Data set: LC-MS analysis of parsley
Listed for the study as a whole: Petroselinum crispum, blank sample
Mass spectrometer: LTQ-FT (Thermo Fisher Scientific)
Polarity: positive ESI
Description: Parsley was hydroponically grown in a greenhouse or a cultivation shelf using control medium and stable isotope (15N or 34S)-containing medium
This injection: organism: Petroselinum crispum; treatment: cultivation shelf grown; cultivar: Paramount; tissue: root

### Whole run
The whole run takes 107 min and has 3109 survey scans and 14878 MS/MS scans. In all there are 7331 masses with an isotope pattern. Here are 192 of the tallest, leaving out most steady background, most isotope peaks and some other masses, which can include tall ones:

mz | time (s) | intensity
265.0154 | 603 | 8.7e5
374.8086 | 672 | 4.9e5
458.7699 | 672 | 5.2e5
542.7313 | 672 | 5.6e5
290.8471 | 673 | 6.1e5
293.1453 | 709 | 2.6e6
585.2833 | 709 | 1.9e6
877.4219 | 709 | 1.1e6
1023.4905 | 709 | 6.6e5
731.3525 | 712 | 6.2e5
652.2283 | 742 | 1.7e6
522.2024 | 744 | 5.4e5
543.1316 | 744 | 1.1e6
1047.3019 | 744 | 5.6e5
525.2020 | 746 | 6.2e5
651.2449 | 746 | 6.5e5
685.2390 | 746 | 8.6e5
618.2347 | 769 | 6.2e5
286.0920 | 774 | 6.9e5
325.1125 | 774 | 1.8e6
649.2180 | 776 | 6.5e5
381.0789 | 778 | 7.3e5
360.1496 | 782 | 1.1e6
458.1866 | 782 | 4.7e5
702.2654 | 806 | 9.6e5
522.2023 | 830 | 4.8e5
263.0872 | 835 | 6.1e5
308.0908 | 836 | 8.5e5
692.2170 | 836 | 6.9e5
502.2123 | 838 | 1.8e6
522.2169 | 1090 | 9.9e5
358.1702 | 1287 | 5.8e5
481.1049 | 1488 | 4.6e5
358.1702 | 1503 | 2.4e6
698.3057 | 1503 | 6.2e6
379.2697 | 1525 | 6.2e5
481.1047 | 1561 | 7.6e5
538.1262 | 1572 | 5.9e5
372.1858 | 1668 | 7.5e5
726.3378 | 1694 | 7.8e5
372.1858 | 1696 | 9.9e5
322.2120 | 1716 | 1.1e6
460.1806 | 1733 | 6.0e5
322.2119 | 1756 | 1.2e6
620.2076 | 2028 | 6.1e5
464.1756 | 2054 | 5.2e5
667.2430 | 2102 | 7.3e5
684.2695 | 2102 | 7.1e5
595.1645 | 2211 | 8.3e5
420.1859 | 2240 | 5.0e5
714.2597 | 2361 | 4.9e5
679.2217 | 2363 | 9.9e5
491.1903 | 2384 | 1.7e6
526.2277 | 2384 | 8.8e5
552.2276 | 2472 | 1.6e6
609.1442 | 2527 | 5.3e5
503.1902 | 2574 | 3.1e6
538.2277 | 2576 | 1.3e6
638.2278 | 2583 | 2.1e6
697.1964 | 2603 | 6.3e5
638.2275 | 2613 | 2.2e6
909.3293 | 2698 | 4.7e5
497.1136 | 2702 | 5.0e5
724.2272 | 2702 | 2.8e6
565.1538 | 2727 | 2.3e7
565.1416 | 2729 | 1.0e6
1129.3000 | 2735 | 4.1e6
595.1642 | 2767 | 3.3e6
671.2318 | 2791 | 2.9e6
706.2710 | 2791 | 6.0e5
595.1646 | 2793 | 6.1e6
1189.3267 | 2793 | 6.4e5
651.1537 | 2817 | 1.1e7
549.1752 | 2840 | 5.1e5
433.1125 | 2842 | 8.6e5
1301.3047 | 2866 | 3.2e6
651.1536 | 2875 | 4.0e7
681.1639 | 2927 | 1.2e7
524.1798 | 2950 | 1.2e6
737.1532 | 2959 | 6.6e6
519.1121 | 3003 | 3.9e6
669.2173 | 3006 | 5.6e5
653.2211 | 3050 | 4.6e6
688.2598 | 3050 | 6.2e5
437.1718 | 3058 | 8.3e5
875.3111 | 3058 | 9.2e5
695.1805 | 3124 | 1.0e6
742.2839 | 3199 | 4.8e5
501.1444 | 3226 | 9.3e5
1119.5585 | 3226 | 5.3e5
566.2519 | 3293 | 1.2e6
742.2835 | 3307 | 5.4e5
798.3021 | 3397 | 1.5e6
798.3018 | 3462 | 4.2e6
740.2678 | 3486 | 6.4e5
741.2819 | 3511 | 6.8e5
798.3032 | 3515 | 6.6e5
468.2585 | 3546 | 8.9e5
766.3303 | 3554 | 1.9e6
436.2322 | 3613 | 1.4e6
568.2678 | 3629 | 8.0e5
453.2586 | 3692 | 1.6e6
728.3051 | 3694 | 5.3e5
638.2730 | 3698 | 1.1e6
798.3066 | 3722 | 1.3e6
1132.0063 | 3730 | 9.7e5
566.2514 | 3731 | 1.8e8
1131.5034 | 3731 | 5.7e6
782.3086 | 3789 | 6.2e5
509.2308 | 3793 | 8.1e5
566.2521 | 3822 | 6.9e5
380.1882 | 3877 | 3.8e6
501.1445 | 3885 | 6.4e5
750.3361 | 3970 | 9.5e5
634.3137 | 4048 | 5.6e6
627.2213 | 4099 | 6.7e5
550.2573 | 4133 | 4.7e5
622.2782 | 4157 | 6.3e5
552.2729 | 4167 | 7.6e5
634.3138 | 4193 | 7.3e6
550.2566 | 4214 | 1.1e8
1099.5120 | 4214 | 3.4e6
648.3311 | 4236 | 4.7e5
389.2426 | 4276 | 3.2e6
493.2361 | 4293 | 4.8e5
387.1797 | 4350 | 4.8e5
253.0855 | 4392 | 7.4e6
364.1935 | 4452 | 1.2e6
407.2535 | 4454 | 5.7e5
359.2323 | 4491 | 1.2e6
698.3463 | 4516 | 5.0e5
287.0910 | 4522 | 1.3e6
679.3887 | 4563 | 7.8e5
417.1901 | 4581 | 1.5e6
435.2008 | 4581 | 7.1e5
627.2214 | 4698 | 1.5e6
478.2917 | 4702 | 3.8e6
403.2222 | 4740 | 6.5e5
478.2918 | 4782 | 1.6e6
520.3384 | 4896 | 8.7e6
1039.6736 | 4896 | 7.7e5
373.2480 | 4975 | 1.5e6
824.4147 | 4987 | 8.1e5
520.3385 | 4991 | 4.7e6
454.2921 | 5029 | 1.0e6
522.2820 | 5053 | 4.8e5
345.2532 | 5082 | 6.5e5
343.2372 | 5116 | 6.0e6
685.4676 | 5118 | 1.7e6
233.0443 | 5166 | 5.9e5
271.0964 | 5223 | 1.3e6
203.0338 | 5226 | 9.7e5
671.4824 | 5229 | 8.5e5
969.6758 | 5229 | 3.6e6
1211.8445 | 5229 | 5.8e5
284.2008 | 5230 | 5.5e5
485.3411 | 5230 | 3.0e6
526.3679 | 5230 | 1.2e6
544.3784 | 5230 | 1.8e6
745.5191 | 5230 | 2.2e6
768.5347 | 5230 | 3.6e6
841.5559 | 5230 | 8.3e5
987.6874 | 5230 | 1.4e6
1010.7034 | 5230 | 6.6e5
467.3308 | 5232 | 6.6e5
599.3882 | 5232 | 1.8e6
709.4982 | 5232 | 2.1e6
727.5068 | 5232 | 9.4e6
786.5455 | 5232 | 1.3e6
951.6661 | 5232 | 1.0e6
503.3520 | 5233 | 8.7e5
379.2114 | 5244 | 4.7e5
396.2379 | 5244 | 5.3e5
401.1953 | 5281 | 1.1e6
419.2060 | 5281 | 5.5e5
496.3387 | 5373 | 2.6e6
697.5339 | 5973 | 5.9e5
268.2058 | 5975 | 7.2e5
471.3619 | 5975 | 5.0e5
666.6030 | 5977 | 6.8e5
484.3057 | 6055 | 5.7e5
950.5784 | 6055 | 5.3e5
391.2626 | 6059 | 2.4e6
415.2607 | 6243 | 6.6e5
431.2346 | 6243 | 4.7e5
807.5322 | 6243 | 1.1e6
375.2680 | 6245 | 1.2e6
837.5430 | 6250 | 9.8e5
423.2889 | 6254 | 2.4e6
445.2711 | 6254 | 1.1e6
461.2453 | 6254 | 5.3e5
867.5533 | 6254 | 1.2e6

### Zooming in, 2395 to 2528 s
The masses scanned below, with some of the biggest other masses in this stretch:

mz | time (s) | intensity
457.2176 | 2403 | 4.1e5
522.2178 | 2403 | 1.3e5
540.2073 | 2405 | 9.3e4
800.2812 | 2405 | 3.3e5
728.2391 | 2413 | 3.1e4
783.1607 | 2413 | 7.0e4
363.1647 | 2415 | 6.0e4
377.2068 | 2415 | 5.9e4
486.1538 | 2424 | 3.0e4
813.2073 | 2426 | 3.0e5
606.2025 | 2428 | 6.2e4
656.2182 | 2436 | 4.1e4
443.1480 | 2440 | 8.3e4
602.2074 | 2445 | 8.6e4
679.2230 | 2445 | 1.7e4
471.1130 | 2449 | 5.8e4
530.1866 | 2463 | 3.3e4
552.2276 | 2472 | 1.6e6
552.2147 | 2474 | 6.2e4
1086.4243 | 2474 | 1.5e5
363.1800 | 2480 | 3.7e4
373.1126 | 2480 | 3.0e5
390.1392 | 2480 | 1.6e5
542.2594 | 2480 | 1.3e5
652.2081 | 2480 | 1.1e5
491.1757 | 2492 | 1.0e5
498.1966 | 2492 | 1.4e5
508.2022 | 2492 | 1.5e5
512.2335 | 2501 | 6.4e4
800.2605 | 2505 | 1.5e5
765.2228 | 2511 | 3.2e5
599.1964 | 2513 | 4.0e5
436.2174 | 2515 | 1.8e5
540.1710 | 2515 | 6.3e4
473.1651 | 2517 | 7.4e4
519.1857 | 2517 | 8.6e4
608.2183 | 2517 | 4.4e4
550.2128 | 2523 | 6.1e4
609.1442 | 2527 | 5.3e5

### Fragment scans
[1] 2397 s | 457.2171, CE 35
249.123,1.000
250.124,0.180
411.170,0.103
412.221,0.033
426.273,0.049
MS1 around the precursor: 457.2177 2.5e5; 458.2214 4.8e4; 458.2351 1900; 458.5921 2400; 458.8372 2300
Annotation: Formula candidates: C21H33N2O9+ 0.32.

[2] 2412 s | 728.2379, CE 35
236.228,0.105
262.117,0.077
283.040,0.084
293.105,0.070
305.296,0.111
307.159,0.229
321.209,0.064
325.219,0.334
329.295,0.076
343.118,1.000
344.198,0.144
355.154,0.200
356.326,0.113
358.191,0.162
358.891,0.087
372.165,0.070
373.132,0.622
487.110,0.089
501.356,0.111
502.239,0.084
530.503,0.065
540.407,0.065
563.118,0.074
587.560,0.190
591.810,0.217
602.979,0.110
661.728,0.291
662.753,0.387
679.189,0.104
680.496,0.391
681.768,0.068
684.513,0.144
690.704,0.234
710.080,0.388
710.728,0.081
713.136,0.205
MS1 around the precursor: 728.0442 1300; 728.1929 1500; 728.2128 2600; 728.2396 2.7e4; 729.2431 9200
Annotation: Tentative composition C32H42NO18+. Some main peaks are unassigned, so the spectrum may be mixed.

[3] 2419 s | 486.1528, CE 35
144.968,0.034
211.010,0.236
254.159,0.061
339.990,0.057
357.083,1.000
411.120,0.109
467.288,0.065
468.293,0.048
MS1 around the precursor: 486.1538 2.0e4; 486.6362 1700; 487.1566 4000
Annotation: Formula candidates: C21H29NO10P+ 0.51. Mass differences fit C2H5NO2 to 411.120.

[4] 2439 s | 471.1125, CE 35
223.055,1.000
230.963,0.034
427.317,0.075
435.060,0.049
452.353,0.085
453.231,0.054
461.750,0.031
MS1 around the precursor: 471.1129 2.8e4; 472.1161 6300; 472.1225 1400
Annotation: Formula candidates: C20H23O13+ 0.71. If right, neutral C20H22O13, [M+H]+.

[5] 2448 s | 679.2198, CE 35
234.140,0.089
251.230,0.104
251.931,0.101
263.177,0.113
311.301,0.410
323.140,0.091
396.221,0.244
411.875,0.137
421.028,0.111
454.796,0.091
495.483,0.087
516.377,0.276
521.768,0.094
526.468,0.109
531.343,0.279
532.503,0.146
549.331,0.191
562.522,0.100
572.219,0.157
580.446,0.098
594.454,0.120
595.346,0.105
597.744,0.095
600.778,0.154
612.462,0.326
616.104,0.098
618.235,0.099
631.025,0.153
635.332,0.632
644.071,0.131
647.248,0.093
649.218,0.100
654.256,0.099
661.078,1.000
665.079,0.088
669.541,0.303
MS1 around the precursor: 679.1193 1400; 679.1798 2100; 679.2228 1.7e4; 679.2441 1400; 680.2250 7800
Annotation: Tentative composition C30H40NaO16+. Some main peaks are unassigned, so the spectrum may be mixed.

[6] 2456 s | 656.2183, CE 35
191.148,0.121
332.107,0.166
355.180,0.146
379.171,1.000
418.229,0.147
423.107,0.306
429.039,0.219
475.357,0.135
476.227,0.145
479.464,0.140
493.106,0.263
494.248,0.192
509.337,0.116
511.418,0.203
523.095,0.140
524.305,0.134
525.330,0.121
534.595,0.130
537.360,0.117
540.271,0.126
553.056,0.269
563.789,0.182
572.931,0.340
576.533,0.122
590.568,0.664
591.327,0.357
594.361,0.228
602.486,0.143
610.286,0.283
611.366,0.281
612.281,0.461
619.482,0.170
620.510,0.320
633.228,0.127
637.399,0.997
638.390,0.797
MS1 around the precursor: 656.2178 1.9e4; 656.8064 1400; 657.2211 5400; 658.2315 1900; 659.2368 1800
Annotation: Tentative composition C29H38NO16+. Some main peaks are unassigned, so the spectrum may be mixed.

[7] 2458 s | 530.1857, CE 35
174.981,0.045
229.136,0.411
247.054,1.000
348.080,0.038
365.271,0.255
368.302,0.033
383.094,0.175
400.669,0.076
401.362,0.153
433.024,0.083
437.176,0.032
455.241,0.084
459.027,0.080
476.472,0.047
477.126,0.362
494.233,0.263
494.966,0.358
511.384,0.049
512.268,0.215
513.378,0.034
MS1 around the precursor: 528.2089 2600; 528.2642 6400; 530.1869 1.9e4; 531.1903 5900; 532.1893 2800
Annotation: Unknown.

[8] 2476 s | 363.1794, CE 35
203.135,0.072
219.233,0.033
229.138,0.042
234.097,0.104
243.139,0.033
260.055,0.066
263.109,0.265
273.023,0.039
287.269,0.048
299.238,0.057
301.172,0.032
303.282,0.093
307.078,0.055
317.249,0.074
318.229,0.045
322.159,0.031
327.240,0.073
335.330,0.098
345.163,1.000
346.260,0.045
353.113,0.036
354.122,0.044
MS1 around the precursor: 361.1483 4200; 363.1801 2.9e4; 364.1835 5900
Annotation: Tentative composition C20H27O6+.

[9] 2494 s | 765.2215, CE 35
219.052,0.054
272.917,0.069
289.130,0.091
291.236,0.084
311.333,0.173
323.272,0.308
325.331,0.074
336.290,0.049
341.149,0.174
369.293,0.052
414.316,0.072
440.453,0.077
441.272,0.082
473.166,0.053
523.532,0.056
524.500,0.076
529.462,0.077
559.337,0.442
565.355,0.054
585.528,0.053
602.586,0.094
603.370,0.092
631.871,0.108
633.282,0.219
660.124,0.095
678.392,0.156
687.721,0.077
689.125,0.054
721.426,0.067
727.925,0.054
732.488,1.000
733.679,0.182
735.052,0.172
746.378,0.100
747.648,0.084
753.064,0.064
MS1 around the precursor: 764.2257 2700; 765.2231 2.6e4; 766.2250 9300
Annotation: Tentative composition C33H42NaO19+. This scan alone may not settle the call. Some main peaks are unassigned, so the spectrum may be mixed.

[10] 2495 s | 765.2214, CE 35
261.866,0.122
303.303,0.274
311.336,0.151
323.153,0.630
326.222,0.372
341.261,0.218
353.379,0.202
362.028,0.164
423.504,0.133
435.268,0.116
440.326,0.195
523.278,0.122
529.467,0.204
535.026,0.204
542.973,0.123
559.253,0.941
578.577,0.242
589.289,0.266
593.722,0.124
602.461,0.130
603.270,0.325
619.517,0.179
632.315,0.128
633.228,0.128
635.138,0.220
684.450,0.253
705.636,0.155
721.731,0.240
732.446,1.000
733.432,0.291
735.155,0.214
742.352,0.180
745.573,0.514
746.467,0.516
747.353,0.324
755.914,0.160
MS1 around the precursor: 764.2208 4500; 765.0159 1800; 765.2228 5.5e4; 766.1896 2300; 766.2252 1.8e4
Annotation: Tentative composition C33H42NaO19+. This scan alone may not settle the call. Some main peaks are unassigned, so the spectrum may be mixed.

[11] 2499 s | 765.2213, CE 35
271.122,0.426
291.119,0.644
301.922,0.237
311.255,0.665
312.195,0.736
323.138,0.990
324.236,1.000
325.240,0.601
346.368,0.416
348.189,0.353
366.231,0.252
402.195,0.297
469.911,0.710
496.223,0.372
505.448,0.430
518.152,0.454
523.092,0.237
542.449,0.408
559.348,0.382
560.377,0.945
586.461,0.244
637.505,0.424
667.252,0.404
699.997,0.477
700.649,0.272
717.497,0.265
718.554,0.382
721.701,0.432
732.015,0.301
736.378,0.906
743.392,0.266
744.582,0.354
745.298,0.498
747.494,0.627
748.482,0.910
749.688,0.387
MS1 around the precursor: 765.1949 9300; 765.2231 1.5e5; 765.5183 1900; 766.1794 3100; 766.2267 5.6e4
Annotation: Tentative composition C33H42NaO19+. This scan alone may not settle the call. Some main peaks are unassigned, so the spectrum may be mixed.

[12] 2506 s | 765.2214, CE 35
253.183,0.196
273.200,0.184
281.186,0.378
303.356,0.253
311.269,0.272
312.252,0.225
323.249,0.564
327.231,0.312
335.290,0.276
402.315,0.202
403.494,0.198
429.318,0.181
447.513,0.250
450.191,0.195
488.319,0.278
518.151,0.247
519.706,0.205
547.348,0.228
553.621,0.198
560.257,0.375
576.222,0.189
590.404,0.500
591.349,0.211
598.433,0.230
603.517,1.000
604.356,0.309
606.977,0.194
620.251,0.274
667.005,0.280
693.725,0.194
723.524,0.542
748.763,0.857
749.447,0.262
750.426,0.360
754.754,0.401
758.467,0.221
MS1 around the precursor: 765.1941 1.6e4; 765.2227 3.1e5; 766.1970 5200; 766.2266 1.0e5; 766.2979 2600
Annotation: Tentative composition C33H42NaO19+. This scan alone may not settle the call. Some main peaks are unassigned, so the spectrum may be mixed.

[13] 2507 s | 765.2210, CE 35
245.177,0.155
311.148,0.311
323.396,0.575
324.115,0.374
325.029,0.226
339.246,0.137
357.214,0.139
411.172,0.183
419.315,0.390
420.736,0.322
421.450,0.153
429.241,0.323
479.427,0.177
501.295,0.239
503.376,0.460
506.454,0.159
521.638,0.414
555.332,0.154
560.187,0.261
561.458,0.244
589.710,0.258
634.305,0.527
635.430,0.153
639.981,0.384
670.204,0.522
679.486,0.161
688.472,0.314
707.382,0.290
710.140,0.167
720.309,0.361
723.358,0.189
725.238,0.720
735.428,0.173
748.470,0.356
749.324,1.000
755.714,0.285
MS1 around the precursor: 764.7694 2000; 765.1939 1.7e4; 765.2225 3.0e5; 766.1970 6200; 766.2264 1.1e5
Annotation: Tentative composition C33H42NaO19+. Some main peaks are unassigned, so the spectrum may be mixed.

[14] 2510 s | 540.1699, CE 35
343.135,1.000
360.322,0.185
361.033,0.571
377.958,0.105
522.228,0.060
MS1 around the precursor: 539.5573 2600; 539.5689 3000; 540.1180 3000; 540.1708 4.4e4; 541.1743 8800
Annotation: No confident match or formula.

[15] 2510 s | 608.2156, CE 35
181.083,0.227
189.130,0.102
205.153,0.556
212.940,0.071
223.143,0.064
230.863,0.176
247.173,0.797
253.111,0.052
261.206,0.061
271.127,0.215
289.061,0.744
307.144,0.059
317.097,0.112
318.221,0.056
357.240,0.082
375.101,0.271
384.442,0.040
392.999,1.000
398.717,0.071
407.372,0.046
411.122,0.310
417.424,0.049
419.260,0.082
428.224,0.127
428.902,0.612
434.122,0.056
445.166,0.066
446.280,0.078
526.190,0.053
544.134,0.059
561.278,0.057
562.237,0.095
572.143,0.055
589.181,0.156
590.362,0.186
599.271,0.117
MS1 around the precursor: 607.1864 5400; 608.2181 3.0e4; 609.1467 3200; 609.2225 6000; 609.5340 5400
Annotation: Not annotated.

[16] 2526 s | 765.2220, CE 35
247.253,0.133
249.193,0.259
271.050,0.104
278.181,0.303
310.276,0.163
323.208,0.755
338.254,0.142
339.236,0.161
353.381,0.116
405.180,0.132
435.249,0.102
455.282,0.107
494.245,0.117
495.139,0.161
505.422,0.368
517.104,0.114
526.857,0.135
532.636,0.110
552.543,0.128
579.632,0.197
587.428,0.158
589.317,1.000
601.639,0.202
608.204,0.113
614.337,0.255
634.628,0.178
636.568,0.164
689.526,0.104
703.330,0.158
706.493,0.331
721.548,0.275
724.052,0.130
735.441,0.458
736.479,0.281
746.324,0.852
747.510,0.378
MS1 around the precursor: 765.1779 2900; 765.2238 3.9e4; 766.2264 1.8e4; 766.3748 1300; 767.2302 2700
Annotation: Tentative composition C33H42NaO19+. This scan alone may not settle the call. Some main peaks are unassigned, so the spectrum may be mixed.

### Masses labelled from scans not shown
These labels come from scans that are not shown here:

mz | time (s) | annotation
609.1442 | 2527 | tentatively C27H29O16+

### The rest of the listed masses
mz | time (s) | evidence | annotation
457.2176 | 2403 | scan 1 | not assigned
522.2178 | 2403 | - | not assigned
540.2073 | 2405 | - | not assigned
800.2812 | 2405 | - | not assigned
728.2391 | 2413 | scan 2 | tentatively C32H42NO18+ (the spectrum may be mixed)
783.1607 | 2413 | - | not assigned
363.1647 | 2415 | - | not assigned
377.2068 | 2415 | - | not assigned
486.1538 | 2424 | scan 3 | not assigned
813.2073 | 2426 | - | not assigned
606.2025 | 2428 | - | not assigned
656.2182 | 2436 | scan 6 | tentatively C29H38NO16+ (the spectrum may be mixed)
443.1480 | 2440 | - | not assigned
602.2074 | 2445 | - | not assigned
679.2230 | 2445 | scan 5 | tentatively C30H40NaO16+ (the spectrum may be mixed)
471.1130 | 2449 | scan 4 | not assigned
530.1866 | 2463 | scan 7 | not assigned
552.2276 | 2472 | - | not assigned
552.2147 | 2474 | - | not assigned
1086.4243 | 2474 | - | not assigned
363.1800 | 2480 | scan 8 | tentatively C20H27O6+
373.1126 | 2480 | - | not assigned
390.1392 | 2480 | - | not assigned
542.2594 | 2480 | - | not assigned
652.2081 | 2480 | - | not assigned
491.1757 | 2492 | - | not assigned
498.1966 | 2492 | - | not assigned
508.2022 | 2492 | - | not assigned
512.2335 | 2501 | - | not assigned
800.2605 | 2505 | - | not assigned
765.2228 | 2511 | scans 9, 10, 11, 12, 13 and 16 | tentatively C33H42NaO19+ (the spectrum may be mixed)
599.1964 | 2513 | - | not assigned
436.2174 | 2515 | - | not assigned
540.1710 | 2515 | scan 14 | not assigned
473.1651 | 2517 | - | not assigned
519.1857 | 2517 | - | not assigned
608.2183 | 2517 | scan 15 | not assigned
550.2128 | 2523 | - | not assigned